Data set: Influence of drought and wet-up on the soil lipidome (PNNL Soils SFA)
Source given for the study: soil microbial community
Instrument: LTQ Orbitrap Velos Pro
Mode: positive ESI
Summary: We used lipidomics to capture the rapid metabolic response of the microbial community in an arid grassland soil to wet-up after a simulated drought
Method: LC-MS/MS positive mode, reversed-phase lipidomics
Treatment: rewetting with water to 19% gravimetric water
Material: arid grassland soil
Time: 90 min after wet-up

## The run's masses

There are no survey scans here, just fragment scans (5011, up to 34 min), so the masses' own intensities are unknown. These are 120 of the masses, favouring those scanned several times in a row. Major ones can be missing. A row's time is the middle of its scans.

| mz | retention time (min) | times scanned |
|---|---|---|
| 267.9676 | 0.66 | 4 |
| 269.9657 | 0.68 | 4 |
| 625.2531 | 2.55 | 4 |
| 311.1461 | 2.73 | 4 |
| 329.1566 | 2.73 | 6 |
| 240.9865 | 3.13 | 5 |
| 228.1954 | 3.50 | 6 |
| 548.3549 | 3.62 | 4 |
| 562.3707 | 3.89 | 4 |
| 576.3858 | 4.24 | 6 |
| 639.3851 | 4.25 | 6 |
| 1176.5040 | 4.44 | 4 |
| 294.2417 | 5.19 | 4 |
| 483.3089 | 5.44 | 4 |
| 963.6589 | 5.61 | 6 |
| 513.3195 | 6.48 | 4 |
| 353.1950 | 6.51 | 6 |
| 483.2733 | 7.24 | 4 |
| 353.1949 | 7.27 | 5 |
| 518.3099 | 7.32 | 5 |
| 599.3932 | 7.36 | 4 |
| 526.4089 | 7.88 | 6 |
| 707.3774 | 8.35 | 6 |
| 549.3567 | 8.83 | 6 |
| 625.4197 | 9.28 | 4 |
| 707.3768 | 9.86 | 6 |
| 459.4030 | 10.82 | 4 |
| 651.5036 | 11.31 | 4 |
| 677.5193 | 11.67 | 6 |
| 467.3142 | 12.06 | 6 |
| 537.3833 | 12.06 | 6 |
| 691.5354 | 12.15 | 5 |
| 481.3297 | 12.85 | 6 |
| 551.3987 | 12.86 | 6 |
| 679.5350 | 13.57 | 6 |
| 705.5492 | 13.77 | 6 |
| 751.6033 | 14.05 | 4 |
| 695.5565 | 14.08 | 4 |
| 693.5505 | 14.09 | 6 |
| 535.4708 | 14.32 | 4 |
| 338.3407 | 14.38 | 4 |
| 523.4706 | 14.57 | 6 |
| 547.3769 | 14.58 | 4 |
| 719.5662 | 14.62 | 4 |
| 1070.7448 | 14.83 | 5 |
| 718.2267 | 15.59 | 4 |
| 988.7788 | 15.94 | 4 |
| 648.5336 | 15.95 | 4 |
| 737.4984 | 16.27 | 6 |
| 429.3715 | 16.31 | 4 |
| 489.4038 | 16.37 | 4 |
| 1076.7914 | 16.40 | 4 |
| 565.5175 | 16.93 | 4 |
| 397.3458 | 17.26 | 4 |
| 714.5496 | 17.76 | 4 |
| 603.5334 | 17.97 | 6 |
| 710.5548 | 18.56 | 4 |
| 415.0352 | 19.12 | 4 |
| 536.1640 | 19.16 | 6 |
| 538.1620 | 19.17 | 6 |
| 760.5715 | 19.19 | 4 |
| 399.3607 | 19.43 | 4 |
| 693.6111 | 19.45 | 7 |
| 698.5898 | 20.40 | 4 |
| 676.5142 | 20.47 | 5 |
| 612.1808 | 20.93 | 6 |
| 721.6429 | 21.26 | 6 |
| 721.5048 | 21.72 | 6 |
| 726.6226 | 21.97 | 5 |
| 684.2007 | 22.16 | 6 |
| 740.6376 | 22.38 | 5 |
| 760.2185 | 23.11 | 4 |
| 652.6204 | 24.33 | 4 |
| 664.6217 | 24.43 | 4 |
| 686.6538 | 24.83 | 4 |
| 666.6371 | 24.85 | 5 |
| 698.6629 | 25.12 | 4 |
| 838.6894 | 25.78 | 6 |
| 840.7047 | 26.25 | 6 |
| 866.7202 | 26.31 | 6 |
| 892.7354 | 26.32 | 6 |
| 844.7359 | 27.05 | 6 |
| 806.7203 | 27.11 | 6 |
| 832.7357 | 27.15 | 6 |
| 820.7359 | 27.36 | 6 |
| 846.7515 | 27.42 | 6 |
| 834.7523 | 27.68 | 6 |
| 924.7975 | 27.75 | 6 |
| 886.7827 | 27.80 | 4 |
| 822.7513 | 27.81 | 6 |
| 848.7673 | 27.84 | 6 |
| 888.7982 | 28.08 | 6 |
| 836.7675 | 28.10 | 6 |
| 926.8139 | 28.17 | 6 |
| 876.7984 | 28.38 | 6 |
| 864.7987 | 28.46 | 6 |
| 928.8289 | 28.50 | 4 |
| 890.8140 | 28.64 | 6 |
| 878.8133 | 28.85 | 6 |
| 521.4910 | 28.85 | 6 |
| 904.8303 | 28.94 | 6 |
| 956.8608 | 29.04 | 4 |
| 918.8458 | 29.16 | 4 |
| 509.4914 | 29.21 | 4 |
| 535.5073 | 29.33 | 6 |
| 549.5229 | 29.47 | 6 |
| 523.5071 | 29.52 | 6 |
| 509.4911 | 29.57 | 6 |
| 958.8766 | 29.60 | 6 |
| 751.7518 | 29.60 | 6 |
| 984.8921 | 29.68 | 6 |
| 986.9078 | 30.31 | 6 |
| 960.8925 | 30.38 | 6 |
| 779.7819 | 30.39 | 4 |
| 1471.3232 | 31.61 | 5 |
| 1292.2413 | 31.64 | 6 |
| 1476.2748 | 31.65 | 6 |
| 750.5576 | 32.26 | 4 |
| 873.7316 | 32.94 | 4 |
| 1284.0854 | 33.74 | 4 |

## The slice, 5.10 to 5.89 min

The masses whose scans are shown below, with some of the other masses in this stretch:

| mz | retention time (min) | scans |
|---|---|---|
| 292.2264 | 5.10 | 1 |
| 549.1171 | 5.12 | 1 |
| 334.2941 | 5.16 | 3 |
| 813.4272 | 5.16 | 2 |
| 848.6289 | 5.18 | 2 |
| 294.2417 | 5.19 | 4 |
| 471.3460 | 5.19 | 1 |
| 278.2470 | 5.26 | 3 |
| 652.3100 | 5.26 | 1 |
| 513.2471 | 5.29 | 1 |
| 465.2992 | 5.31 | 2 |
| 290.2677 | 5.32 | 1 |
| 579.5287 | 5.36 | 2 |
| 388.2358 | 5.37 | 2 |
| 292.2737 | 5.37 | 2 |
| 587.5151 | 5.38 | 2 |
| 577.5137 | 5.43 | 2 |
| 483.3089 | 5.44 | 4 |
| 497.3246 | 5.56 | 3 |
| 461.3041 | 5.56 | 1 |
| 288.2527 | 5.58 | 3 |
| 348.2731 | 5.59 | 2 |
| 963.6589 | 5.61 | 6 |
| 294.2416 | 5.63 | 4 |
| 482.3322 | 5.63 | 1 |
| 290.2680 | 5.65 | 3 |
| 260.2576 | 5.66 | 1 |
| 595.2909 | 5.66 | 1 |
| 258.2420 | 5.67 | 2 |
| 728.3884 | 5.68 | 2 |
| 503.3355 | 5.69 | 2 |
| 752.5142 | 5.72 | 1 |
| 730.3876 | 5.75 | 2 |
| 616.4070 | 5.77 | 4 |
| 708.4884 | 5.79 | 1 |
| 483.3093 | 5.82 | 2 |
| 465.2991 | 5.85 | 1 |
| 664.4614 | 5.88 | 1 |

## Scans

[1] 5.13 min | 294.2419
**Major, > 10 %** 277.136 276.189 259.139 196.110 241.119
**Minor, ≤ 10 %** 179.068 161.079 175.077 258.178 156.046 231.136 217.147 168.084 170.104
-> Ion formula C18H32NO2+; adduct and structure open. A better scan would help confirm this. Much of the strong signal is not assigned to this ion.

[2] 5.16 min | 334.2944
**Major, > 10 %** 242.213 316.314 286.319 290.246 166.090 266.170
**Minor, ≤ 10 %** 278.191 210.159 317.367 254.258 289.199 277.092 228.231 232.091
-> Ion formula probably C18H40NO4+. A better scan would help confirm this. Much of the strong signal is not assigned to this ion.

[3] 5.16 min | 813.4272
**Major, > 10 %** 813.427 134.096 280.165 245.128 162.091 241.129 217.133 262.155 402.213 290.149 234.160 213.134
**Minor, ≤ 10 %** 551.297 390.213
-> Ion formula probably C43H57N8O8+.
Peaks:
- 134.096: C9H12N+
- 162.091: C10H12NO+
- 213.134: C9H17N4O2+
- 217.133: C13H17N2O+
- 234.160: C13H20N3O+
- 241.129: C10H17N4O3+
- 245.128: C14H17N2O2+
- 262.155: C14H20N3O2+
- 280.165: C14H22N3O3+
- 290.149: C15H20N3O3+
- 390.213: C19H28N5O4+
- 402.213: C20H28N5O4+
- 813.427: precursor

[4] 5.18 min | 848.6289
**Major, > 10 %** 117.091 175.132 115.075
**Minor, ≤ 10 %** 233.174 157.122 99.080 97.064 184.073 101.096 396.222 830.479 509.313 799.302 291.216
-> [M+NH4]+ of C42H86O15, probably CC(O)COC(C)COC(C)COC(C)COC(C)COC(C)COC(C)COC(C)COC(C)COC(C)COC(C)COC(C)COC(C)COC(C)CO. Likely class: Organooxygen compounds.
Peaks:
- 97.064: C6H9O+
- 99.080: C6H11O+
- 115.075: C6H11O2+
- 117.091: C6H13O2+
- 157.122: C9H17O2+
- 175.132: C9H19O3+
- 233.174: C12H25O4+
Ranked candidates for C42H86O15 [M+NH4]+:
- CC(O)COC(C)COC(C)COC(C)COC(C)COC(C)COC(C)COC(C)COC(C)COC(C)COC(C)COC(C)COC(C)COC(C)CO, p=78%
- something else, p=22%

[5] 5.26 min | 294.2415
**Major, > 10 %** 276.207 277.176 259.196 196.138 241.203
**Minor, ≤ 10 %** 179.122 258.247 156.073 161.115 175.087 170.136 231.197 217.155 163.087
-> Ion formula C18H32NO2+; adduct and structure open. A better scan would help confirm this. Much of the strong signal is not assigned to this ion.

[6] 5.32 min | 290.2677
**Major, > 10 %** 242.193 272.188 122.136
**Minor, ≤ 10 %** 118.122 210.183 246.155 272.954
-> Ion formula probably C16H36NO3+. Much of the strong signal is not assigned to this ion.

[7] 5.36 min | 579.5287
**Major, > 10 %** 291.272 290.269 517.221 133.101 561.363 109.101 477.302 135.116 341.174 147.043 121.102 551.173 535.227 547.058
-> The ion at 290.269 would be the monomer if this is a proton-bound dimer. Fragments with one fitting formula: 135.116 C10H15+, 133.101 C10H13+, 109.101 C8H13+.

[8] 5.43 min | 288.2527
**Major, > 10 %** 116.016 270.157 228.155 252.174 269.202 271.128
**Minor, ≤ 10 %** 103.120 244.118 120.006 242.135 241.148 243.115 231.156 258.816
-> Ion formula probably C16H34NO3+. Much of the strong signal is not assigned to this ion.

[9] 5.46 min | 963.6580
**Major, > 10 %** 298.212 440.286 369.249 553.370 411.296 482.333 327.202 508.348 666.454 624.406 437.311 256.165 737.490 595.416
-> Likely formula C24H43N5O5 ([2M+H]+, ion C48H87N10O10+). Another ion of the same compound would help confirm this.
Peaks:
- 256.165: C12H22N3O3+
- 298.212: C15H28N3O3+

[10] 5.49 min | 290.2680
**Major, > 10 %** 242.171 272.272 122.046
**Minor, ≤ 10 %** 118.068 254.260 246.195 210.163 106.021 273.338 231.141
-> Ion formula probably C16H36NO3+. A better scan would help confirm this. Much of the strong signal is not assigned to this ion.

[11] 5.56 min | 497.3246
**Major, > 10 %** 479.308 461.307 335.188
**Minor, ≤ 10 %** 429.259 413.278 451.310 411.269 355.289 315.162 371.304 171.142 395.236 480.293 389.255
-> Ion formula C31H45O5+; adduct and structure open. A better scan would help confirm this.

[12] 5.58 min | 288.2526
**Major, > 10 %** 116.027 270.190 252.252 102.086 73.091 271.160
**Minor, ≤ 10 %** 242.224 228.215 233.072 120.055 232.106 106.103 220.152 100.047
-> Ion formula probably C16H34NO3+. Much of the strong signal is not assigned to this ion.

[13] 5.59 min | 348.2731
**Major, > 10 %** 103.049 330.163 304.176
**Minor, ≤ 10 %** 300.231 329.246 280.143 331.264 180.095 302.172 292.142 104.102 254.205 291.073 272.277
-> Ion formula probably C18H38NO5+. A better scan would help confirm this. Much of the strong signal is not assigned to this ion.

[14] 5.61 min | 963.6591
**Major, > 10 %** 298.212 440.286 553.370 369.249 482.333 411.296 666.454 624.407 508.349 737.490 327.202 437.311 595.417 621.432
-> Likely formula C24H43N5O5 ([2M+H]+, ion C48H87N10O10+). Another ion of the same compound would help confirm this.
Peaks:
- 298.212: C15H28N3O3+

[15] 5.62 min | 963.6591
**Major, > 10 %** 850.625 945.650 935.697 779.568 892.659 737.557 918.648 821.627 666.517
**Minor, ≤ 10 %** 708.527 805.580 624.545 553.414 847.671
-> Likely formula C24H43N5O5 ([2M+H]+, ion C48H87N10O10+). Another ion of the same compound would help confirm this.
Peaks:
- 892.659: C46H86N9O8+
- 945.650: C48H85N10O9+

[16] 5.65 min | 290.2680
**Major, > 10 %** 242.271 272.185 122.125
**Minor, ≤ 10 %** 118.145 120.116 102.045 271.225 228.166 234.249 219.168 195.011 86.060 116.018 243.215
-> Ion formula probably C16H36NO3+. A better scan would help confirm this.

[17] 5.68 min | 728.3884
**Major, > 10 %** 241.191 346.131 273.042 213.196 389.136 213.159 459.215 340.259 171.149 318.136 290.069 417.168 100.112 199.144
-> Fragments with one fitting formula: 171.149 C9H19N2O+, 100.112 C6H14N+.

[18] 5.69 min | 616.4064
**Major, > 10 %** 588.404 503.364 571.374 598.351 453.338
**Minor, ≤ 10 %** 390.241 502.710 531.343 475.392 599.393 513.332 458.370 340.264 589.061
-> Ion formula C33H54N5O6+; adduct and structure open. A better scan would help confirm this.

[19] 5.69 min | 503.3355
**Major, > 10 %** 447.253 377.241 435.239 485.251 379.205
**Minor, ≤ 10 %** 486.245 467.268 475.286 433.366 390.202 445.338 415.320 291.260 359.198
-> Ion formula C30H47O6+; adduct and structure open. A better scan would help confirm this. Much of the strong signal is not assigned to this ion.

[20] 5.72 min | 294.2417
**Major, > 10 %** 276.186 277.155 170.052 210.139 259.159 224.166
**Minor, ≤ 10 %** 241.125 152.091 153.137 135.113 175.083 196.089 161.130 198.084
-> Ion formula C18H32NO2+; adduct and structure open. A better scan would help confirm this. Much of the strong signal is not assigned to this ion.

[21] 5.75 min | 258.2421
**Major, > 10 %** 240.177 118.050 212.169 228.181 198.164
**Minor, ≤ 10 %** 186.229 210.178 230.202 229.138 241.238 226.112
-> Ion formula probably C15H32NO2+. Much of the strong signal is not assigned to this ion.

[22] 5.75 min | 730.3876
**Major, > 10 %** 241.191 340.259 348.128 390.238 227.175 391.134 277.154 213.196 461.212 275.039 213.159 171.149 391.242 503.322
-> Fragments with one fitting formula: 171.149 C9H19N2O+.

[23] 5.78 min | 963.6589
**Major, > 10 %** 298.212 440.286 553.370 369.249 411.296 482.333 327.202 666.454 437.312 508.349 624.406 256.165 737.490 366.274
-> Likely formula C24H43N5O5 ([2M+H]+, ion C48H87N10O10+). Another ion of the same compound would help confirm this.
Peaks:
- 256.165: C12H22N3O3+
- 298.212: C15H28N3O3+
- 366.274: C20H36N3O3+
- 624.406: C30H54N7O7+

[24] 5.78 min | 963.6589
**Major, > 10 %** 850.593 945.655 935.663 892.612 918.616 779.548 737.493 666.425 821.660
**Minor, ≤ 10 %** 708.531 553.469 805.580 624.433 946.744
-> Likely formula C24H43N5O5 ([2M+H]+, ion C48H87N10O10+). Another ion of the same compound would help confirm this.
Peaks:
- 737.493: C40H69N2O10+
- 850.593: C46H76N9O6+
- 892.612: C46H82N7O10+
- 935.663: C47H87N10O9+

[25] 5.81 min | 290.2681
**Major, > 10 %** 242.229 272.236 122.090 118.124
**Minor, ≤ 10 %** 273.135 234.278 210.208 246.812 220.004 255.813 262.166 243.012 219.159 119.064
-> Ion formula probably C16H36NO3+. A better scan would help confirm this. Much of the strong signal is not assigned to this ion.

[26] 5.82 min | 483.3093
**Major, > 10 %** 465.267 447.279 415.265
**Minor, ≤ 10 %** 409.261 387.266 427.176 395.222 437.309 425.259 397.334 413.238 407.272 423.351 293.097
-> Ion formula C30H43O5+; adduct and structure open. A better scan would help confirm this. Much of the strong signal is not assigned to this ion.

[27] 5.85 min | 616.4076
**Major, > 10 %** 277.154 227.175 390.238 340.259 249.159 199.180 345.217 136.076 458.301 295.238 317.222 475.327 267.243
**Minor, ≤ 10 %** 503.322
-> Likely formula C33H53N5O6 ([M+H]+, ion C33H54N5O6+).
Peaks:
- 136.076: C8H10NO+
- 199.180: C11H23N2O+
- 227.175: C12H23N2O2+
- 249.159: C14H21N2O2+
- 267.243: C16H31N2O+
- 277.154: C15H21N2O3+
- 295.238: C17H31N2O2+
- 317.222: C19H29N2O2+
- 340.259: C18H34N3O3+
- 345.217: C20H29N2O3+
- 390.238: C21H32N3O4+
- 458.301: C26H40N3O4+
- 475.327: C26H43N4O4+
- 503.322: C27H43N4O5+

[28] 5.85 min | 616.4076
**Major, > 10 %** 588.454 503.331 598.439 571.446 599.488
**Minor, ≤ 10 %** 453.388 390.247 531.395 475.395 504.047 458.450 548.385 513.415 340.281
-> Ion formula C33H54N5O6+; adduct and structure open. A better scan would help confirm this. Much of the strong signal is not assigned to this ion.

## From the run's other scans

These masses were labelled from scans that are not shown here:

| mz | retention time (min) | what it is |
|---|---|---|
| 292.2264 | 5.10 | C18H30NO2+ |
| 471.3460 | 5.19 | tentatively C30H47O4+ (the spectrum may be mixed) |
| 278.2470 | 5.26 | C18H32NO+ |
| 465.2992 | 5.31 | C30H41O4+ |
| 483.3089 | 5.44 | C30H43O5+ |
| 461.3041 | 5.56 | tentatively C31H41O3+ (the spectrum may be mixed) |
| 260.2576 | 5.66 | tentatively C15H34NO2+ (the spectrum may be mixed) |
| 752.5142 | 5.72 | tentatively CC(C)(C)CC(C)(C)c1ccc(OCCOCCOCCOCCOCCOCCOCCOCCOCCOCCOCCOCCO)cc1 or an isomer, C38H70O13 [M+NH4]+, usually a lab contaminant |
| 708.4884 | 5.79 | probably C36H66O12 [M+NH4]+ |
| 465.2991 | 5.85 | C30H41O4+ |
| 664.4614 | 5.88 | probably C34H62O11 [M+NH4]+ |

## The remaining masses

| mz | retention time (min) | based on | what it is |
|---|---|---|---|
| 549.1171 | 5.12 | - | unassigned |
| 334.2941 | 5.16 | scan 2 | tentatively C18H40NO4+ (the spectrum may be mixed) |
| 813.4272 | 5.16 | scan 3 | tentatively C43H57N8O8+ |
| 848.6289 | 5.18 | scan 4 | likely CC(O)COC(C)COC(C)COC(C)COC(C)COC(C)COC(C)COC(C)COC(C)COC(C)COC(C)COC(C)COC(C)COC(C)CO, C42H86O15 [M+NH4]+, usually a lab contaminant |
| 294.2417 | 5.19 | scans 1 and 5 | probably C18H32NO2+ (the spectrum may be mixed) |
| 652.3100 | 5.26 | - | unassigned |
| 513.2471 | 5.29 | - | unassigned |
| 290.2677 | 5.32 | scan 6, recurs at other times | tentatively C16H36NO3+ (the spectrum may be mixed) (perhaps background, or a peak's tail) |
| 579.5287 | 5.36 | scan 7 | unassigned |
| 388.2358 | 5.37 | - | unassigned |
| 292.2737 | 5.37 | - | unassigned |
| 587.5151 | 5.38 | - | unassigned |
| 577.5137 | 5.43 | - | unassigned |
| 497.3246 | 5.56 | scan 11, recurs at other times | probably C31H45O5+ (perhaps background, or a peak's tail) |
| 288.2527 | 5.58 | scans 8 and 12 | tentatively C16H34NO3+ (the spectrum may be mixed) |
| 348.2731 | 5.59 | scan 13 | tentatively C18H38NO5+ (the spectrum may be mixed) |
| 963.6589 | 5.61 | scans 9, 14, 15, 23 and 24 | probably C24H43N5O5 [2M+H]+ |
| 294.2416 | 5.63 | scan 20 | probably C18H32NO2+ (the spectrum may be mixed) |
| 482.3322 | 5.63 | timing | probably [M+H]+ of the molecule that gives 963.6589 (C24H43N5O5) |
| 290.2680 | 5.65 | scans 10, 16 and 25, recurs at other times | tentatively C16H36NO3+ (the spectrum may be mixed) (perhaps background, or a peak's tail) |
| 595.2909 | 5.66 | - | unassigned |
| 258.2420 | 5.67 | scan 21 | tentatively C15H32NO2+ (the spectrum may be mixed) |
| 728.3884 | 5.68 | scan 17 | unassigned |
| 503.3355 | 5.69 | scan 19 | probably C30H47O6+ (the spectrum may be mixed) |
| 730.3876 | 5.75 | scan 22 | unassigned |
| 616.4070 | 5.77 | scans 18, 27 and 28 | probably C33H53N5O6 [M+H]+ |
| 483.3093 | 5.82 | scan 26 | probably C30H43O5+ (the spectrum may be mixed) |

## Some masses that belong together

- At 5.61 min, 2 masses probably come from one molecule, C24H43N5O5: 963.6589 [2M+H]+ and 482.3322 [M+H]+.